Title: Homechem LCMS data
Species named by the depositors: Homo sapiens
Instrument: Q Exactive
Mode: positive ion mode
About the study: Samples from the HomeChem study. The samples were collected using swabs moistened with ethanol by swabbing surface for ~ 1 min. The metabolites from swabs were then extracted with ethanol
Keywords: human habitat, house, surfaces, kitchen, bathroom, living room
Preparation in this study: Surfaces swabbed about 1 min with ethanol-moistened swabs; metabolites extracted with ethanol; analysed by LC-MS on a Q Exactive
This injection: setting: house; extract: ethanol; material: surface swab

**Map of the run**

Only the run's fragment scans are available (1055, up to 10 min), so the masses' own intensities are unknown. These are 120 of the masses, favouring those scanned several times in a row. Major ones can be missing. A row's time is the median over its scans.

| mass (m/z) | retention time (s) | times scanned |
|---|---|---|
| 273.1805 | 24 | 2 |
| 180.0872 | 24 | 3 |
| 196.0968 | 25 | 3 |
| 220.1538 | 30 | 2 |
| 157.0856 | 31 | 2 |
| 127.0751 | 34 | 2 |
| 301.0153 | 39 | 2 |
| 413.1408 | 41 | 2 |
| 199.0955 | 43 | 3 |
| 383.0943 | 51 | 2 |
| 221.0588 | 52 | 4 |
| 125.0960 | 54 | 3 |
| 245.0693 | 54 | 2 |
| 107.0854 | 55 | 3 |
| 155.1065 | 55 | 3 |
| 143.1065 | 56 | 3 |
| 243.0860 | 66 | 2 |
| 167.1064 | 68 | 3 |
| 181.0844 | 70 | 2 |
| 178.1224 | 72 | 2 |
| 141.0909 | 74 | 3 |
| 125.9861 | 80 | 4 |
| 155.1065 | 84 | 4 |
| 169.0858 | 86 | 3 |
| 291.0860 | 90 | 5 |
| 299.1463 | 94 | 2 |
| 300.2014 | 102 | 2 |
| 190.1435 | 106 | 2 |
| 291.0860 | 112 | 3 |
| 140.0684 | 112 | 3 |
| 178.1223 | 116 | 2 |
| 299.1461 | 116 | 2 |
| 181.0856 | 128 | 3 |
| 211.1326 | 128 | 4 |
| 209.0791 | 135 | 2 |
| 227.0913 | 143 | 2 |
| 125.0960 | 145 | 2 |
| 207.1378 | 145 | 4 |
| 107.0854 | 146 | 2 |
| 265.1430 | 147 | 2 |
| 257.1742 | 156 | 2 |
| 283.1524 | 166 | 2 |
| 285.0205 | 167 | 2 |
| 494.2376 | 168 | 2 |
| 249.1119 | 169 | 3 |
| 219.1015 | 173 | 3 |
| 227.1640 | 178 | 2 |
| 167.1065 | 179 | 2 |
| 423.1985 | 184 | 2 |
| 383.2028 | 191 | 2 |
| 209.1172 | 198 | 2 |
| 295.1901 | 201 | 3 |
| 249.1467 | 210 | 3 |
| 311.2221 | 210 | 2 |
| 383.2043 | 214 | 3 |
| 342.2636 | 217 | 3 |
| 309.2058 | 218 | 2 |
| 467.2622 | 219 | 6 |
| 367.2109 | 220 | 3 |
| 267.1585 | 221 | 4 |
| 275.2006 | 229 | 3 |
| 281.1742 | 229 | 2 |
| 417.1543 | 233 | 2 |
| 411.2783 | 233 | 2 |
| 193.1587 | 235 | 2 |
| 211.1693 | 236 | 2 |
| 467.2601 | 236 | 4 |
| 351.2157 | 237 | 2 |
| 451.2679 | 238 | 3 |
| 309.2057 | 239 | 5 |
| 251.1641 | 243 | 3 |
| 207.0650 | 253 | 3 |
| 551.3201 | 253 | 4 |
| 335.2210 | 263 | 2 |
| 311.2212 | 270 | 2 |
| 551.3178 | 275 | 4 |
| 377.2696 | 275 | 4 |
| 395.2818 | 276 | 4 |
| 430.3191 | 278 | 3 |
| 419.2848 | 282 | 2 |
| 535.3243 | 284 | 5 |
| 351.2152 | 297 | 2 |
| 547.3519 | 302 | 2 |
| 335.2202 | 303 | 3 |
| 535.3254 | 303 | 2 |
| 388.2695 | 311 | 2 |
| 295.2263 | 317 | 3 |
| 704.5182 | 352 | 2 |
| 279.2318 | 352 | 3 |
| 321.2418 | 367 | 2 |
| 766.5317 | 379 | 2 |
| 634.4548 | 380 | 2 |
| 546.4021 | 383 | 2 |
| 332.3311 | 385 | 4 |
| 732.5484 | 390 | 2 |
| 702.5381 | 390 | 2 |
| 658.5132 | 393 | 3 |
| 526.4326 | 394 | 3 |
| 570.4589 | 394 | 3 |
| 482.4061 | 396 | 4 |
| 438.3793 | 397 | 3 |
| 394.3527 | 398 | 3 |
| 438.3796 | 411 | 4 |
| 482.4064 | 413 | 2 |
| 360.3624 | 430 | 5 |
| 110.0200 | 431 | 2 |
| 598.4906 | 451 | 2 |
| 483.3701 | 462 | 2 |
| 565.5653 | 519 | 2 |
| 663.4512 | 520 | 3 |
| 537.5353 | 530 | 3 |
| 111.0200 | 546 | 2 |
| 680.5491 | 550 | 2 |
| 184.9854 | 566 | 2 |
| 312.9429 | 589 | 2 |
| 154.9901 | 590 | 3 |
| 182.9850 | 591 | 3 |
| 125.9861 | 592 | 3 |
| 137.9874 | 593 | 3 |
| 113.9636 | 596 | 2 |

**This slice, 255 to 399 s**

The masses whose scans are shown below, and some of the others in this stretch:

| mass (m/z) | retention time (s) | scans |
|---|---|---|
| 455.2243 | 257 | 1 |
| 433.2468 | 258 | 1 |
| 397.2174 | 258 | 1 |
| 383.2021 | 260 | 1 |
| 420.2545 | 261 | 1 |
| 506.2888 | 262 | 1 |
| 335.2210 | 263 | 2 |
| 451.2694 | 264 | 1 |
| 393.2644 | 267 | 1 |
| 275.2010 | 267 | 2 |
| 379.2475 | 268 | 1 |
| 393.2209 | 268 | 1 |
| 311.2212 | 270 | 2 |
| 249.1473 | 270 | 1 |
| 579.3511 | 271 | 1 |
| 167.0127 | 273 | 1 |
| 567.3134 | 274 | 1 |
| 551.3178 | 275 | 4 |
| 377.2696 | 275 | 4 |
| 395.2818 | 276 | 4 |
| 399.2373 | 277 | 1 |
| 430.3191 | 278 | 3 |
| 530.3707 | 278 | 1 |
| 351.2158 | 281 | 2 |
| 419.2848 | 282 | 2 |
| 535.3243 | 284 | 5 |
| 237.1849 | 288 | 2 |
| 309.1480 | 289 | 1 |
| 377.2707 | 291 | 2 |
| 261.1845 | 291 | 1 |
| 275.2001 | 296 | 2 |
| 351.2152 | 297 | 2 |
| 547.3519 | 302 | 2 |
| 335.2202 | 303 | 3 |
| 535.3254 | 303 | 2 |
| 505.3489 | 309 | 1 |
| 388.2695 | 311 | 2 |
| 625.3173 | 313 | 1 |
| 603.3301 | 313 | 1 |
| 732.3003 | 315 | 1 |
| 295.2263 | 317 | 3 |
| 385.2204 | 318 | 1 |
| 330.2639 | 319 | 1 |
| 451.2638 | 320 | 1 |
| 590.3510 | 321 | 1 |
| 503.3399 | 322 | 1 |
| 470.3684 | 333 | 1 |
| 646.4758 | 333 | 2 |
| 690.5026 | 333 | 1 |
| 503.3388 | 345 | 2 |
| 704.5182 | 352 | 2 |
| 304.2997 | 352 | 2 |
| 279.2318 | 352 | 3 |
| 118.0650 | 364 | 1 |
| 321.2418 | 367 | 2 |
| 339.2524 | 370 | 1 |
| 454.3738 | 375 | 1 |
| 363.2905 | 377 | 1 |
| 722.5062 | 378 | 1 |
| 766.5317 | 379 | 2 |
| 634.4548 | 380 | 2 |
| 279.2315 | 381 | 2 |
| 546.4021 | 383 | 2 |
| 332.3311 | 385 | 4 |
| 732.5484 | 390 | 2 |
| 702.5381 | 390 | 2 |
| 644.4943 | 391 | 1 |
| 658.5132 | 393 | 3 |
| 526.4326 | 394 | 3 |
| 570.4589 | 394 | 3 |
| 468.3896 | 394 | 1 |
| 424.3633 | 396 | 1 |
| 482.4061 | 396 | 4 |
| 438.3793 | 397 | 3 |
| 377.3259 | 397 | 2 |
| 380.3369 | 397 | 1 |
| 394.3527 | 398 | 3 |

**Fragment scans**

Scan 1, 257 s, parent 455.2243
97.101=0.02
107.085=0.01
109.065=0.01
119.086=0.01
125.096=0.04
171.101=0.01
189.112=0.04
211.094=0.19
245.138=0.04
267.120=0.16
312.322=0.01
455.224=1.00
Tentative composition C21H36NaO9+.

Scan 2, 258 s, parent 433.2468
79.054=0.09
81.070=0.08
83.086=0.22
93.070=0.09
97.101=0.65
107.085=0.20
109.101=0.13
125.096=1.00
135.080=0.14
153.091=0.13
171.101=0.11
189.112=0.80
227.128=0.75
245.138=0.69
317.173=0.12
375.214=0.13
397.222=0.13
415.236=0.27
Losses from the precursor: H2O to 415.236. By mass alone: 135.080 C9H11O+, 125.096 C8H13O+, 107.085 C8H11+, 97.101 C7H13+, 83.086 C6H11+. Formula: undetermined. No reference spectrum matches.

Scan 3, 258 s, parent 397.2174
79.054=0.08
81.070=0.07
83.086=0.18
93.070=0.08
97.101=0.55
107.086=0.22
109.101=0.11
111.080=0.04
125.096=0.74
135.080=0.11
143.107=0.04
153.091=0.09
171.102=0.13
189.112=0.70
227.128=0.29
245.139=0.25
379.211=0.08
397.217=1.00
By mass alone: 171.102 C9H15O3+, 125.096 C8H13O+, 107.086 C8H11+, 97.101 C7H13+, 83.086 C6H11+. Tentative formulas, best first: C18H38O5PS+ 0.45. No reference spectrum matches.

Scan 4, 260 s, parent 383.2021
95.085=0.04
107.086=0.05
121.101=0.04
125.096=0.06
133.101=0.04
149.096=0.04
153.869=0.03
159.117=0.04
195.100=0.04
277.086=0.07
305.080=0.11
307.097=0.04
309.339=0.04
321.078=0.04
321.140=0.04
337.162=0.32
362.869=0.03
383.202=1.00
By mass alone: 159.117 C12H15+, 149.096 C10H13O+, 133.101 C10H13+, 121.101 C9H13+, 107.086 C8H11+. Formula: undetermined. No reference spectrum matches.

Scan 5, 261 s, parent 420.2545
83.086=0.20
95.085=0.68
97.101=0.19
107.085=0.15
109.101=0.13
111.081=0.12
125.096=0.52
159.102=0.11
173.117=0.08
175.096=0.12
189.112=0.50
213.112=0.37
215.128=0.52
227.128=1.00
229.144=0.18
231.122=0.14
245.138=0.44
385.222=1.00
By mass alone: 125.096 C8H13O+, 107.085 C8H11+, 97.101 C7H13+, 95.085 C7H11+, 83.086 C6H11+. Formula: undetermined. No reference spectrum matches.

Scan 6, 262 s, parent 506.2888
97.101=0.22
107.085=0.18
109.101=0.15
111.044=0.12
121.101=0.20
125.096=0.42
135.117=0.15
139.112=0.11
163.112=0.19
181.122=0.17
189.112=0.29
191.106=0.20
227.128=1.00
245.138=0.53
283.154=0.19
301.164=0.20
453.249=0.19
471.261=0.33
By mass alone: 163.112 C11H15O+, 125.096 C8H13O+, 121.101 C9H13+, 107.085 C8H11+, 97.101 C7H13+. Tentative formulas, best first: C31H40NO5+ 0.21. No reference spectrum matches.

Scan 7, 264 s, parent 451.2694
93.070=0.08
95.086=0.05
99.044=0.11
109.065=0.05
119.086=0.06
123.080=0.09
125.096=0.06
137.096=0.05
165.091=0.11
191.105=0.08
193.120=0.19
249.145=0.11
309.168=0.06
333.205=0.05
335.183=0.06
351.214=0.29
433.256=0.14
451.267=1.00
By mass alone: 125.096 C8H13O+, 123.080 C8H11O+, 119.086 C9H11+, 99.044 C5H7O2+, 93.070 C7H9+. Formula: undetermined. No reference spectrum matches.

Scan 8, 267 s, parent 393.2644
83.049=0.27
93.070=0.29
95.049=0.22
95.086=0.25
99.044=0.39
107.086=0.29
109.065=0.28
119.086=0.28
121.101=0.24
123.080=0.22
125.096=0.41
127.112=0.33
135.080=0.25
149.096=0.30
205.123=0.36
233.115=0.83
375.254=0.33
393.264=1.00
Losses from the precursor: H2O to 375.254. Composition C23H37O5+; not identified further. This scan alone may not settle the call. Estimated probability 0.96.

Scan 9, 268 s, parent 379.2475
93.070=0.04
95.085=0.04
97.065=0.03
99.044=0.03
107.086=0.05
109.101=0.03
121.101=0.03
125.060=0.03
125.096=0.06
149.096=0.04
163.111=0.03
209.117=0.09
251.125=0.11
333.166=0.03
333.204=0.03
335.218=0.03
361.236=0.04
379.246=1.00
Losses from the precursor: H2O to 361.236. Ion C22H35O5+, likely [M+H]+ of C22H34O5; structure open. Estimated probability 0.79.

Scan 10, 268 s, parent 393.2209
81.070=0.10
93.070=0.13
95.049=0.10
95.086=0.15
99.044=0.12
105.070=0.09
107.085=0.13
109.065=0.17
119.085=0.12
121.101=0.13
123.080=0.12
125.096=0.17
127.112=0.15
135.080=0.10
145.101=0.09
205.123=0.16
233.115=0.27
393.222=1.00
By mass alone: 127.112 C8H15O+, 125.096 C8H13O+, 109.065 C7H9O+, 107.085 C8H11+, 95.086 C7H11+. Formula: undetermined. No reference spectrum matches.

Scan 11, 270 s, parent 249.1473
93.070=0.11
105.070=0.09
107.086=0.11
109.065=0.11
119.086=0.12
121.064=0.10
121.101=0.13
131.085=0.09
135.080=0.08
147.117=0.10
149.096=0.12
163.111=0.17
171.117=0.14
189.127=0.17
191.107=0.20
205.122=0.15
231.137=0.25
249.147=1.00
Losses from the precursor: H2O to 231.137, C2H4O2 to 189.127. Composition C15H21O3+; not identified further. This scan alone may not settle the call. Estimated probability 0.98.

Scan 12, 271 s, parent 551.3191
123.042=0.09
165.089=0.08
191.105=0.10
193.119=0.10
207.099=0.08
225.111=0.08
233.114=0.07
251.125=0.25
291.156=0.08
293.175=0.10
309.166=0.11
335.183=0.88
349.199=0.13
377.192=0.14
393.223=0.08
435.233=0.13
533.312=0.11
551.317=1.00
Tentative composition C28H48NaO9+. Estimated probability 0.69.

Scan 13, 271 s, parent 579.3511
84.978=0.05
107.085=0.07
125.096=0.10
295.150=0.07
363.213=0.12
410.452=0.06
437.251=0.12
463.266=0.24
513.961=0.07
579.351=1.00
Tentative composition C32H51O9+. This scan alone may not settle the call.

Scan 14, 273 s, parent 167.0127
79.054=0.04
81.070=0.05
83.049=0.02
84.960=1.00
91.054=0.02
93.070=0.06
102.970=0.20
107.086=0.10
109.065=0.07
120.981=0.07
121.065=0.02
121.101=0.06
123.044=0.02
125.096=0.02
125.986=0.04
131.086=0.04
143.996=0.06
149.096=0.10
Probably not a sample metabolite as such: calcium adduct ion, CaC5H7N2O2+. Estimated probability 0.54.

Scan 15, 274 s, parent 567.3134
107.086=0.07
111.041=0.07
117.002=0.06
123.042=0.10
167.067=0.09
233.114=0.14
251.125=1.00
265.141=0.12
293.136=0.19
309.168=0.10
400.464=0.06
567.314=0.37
Tentative composition C28H48NaO10+. Estimated probability 0.51.

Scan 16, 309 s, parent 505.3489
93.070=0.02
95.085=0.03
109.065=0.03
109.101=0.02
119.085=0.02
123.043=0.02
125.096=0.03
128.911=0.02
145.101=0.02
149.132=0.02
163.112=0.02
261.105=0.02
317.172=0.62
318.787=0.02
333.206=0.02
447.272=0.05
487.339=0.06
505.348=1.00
Losses from the precursor: H2O to 487.339. By mass alone: 125.096 C8H13O+. Formula: undetermined. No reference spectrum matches.

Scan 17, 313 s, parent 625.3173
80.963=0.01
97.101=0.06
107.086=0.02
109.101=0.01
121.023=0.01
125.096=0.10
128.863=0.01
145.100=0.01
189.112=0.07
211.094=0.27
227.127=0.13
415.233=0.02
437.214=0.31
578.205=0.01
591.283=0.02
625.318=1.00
Tentative composition C30H50NaO12+.

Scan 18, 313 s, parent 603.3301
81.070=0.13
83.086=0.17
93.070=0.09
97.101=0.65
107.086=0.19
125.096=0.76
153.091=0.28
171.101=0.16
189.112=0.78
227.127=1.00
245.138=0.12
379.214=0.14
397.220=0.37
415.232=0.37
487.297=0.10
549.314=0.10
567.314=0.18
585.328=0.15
By mass alone: 153.091 C9H13O2+, 125.096 C8H13O+, 107.086 C8H11+, 97.101 C7H13+, 83.086 C6H11+. Tentative formulas, best first: C30H52O10P+ 0.10. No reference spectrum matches.

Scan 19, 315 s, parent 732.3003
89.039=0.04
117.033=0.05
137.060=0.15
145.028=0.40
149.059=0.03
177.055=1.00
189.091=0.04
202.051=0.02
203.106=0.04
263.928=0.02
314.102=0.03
Tentatively COc1cc(C=CC(=O)OCC(Cc2ccc(O)c(OC)c2)C(COC(=O)C=Cc2ccc(O)c(OC)c2)Cc2ccc(O)c(OC)c2)ccc1O (C40H42O12, [M+NH4]+). Estimated probability 0.65.
Ranked candidates for C40H42O12 [M+NH4]+:
- COc1cc(C=CC(=O)OCC(Cc2ccc(O)c(OC)c2)C(COC(=O)C=Cc2ccc(O)c(OC)c2)Cc2ccc(O)c(OC)c2)ccc1O (65%)
- COc1ccc(C=CC(=O)OCC(Cc2ccc(O)c(OC)c2)C(COC(=O)C=Cc2ccc(O)c(OC)c2)Cc2ccc(O)c(OC)c2)cc1O (7%)
- something else (28%)

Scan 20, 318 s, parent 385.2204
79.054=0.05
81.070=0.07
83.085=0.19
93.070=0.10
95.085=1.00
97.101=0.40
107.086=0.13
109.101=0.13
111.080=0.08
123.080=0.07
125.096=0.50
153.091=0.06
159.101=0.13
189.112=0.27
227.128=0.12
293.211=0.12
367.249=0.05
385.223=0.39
By mass alone: 125.096 C8H13O+, 109.101 C8H13+, 97.101 C7H13+, 95.085 C7H11+, 83.085 C6H11+. Tentative formulas, best first: C20H33O7+ 0.34. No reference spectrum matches.

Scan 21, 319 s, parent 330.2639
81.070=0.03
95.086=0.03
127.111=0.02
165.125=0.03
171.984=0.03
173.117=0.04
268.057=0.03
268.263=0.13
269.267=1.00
Tentative composition C18H36NO4+. Much of the strong signal is not assigned to this ion.

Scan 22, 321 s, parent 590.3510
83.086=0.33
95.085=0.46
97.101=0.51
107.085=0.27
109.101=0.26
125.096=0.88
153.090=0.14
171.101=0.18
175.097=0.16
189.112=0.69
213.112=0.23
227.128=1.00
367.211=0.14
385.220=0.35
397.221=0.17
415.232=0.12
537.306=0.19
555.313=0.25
Losses from the precursor: H2O + NH3 to 555.313. By mass alone: 125.096 C8H13O+, 107.085 C8H11+, 97.101 C7H13+, 95.085 C7H11+, 83.086 C6H11+. Formula: undetermined. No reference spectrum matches.

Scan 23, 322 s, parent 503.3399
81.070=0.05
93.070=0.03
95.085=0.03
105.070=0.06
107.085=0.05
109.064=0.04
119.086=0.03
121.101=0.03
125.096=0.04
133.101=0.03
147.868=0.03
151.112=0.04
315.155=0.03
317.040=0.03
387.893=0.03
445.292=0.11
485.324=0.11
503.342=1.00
By mass alone: 151.112 C10H15O+, 125.096 C8H13O+, 107.085 C8H11+, 105.070 C8H9+, 81.070 C6H9+. Formula: undetermined. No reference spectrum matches.

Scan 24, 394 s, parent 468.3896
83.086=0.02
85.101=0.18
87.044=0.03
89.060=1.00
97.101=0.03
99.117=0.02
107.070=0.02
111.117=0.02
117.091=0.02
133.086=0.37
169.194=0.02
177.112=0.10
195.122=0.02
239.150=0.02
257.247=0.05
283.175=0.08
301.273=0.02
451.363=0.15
Losses from the precursor: NH3 to 451.363. Ion C24H54NO7+, likely [M+NH4]+ of C24H50O7; structure open. Estimated probability 0.82.
Ranked candidates for C24H50O7 [M+NH4]+:
- Hexaethylene glycol monododecyl ether, CCCCCCCCCCCCOCCOCCOCCOCCOCCOCCO (38%)
- CCCCCCCCCCC(C)OCCOCCOCCOCCOCCOCCO (in silico) (5%)
- something else (57%)

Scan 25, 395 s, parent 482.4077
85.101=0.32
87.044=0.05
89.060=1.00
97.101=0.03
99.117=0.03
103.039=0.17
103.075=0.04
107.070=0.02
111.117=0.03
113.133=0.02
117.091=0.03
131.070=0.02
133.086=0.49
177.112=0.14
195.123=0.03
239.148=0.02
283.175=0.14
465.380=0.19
By mass alone: 133.086 C6H13O3+, 103.039 C4H7O3+, 89.060 C4H9O2+, 87.044 C4H7O2+, 85.101 C6H13+. Possible markers: 133.086 (polyethylene glycol unit), 89.060 (polyethylene glycol unit). Formula: undetermined. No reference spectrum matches.

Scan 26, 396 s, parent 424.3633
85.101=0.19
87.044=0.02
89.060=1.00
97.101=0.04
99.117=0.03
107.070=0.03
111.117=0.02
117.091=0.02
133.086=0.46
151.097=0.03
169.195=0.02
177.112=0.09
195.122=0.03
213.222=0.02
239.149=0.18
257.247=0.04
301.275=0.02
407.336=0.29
Losses from the precursor: NH3 to 407.336. Likely Laureth-5, CCCCCCCCCCCCOCCOCCOCCOCCOCCO or a close isomer (C22H46O6, [M+NH4]+). Estimated probability 0.82.

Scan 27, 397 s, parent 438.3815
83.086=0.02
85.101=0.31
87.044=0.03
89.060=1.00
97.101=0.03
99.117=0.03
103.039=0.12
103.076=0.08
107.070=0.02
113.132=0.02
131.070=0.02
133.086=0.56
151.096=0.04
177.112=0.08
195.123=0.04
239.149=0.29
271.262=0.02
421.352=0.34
By mass alone: 133.086 C6H13O3+, 103.076 C5H11O2+, 103.039 C4H7O3+, 89.060 C4H9O2+, 85.101 C6H13+. Possible markers: 133.086 (polyethylene glycol unit), 89.060 (polyethylene glycol unit). Formula: undetermined. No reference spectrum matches.

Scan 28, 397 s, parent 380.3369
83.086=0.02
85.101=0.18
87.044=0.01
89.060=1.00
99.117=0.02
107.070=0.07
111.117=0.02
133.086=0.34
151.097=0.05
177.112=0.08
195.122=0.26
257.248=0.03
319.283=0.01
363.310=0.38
Losses from the precursor: NH3 to 363.310. Likely 3,6,9,12-Tetraoxatetracosan-1-ol, CCCCCCCCCCCCOCCOCCOCCOCCO or a close isomer (C20H42O5, [M+NH4]+). Estimated probability 0.83.

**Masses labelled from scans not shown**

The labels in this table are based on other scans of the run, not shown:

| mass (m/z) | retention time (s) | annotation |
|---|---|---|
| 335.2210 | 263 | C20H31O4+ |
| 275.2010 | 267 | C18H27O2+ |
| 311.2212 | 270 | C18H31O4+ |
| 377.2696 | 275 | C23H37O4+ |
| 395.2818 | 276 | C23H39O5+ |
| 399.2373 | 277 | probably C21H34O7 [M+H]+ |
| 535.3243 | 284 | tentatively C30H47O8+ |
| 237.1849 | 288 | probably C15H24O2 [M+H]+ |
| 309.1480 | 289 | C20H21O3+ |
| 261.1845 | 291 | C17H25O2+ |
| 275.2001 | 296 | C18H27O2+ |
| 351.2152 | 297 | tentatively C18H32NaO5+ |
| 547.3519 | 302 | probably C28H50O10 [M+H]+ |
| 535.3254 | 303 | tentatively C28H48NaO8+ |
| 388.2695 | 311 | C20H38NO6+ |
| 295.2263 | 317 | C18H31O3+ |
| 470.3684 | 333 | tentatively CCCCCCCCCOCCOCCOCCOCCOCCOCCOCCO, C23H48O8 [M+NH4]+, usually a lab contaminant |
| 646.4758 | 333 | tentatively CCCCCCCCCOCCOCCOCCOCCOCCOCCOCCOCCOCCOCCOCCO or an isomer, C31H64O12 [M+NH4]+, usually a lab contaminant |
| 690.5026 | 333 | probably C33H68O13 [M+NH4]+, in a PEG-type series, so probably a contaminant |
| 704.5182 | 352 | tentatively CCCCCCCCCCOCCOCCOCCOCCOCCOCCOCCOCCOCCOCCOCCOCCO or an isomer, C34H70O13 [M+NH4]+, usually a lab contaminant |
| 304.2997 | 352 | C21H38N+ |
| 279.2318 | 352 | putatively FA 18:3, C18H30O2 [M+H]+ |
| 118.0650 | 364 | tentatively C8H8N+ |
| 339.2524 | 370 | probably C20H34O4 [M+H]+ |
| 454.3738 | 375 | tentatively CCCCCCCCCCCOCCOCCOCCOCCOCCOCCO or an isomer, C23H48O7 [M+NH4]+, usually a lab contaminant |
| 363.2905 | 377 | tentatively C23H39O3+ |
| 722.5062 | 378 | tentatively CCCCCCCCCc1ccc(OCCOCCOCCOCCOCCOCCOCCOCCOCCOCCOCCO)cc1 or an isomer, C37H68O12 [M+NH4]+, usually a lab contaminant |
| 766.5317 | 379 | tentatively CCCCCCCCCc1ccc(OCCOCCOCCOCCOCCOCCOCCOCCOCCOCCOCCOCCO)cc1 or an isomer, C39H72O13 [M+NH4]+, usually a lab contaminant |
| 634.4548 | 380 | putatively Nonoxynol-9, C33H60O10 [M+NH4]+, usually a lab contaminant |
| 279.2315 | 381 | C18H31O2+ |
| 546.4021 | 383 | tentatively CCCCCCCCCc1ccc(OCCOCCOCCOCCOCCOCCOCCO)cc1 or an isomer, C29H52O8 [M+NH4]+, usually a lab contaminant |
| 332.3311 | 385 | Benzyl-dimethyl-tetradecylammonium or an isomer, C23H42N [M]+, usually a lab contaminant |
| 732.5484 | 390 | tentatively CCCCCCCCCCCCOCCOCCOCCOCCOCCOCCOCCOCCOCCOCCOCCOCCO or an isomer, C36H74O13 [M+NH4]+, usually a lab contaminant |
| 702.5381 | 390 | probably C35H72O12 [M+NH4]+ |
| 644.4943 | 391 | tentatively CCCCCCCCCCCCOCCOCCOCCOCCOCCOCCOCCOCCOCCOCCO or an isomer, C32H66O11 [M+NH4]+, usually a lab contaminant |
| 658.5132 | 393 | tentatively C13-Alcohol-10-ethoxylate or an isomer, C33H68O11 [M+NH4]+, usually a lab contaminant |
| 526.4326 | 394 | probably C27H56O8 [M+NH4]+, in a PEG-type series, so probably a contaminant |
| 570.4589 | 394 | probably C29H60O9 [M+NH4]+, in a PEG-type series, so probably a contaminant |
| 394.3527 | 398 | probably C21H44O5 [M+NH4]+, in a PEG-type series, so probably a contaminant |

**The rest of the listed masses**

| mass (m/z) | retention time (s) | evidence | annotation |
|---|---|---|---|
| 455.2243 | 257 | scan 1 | tentatively C21H36NaO9+ |
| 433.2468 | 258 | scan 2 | unknown |
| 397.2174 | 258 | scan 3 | unknown |
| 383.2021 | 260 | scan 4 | unknown |
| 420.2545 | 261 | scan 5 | unknown |
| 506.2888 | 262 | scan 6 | unknown |
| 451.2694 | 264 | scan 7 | unknown |
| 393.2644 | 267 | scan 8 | probably C23H37O5+ |
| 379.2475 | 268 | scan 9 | probably C22H34O5 [M+H]+ |
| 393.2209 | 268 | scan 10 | unknown |
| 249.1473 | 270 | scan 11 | probably C15H21O3+ |
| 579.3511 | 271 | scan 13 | tentatively C32H51O9+ |
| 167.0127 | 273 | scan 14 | probably a calcium adduct ion |
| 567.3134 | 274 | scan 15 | tentatively C28H48NaO10+ |
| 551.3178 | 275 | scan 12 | tentatively C28H48NaO9+ |
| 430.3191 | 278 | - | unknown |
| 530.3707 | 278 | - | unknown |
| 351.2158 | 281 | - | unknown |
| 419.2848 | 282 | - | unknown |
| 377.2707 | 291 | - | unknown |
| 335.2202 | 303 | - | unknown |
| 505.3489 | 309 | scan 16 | unknown |
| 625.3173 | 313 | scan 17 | tentatively C30H50NaO12+ |
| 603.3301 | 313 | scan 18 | unknown |
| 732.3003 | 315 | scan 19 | tentatively COc1cc(C=CC(=O)OCC(Cc2ccc(O)c(OC)c2)C(COC(=O)C=Cc2ccc(O)c(OC)c2)Cc2ccc(O)c(OC)c2)ccc1O, C40H42O12 [M+NH4]+ |
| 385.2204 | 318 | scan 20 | unknown |
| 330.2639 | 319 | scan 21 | tentatively C18H36NO4+ (the spectrum may be mixed) |
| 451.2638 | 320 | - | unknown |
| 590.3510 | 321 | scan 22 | unknown |
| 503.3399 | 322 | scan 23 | unknown |
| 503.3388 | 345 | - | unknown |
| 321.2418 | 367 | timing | probably [M+H-H2O]+ of the molecule that gives 339.2524 (C20H34O4) |
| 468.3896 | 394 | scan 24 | probably C24H50O7 [M+NH4]+, in a PEG-type series, so probably a contaminant |
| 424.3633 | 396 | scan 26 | likely Laureth-5 or an isomer, C22H46O6 [M+NH4]+, usually a lab contaminant |
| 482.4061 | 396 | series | probably an ethoxylated polymer, in a series with steps of C2H4O |
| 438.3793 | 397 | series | probably an ethoxylated polymer, in a series with steps of C2H4O |
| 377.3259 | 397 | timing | probably [M+H]+ of the molecule that gives 394.3527 (C21H44O5), in a PEG-type series, so probably a contaminant |
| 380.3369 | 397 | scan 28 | likely 3,6,9,12-Tetraoxatetracosan-1-ol or an isomer, C20H42O5 [M+NH4]+, usually a lab contaminant |

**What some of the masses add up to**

- At 370 s, 2 masses probably come from one molecule, C20H34O4: 339.2524 [M+H]+ and 321.2418 [M+H-H2O]+.
- At 398 s, 2 masses probably come from one molecule, C21H44O5, in a PEG-type series, so probably a contaminant: 394.3527 [M+NH4]+ and 377.3259 [M+H]+.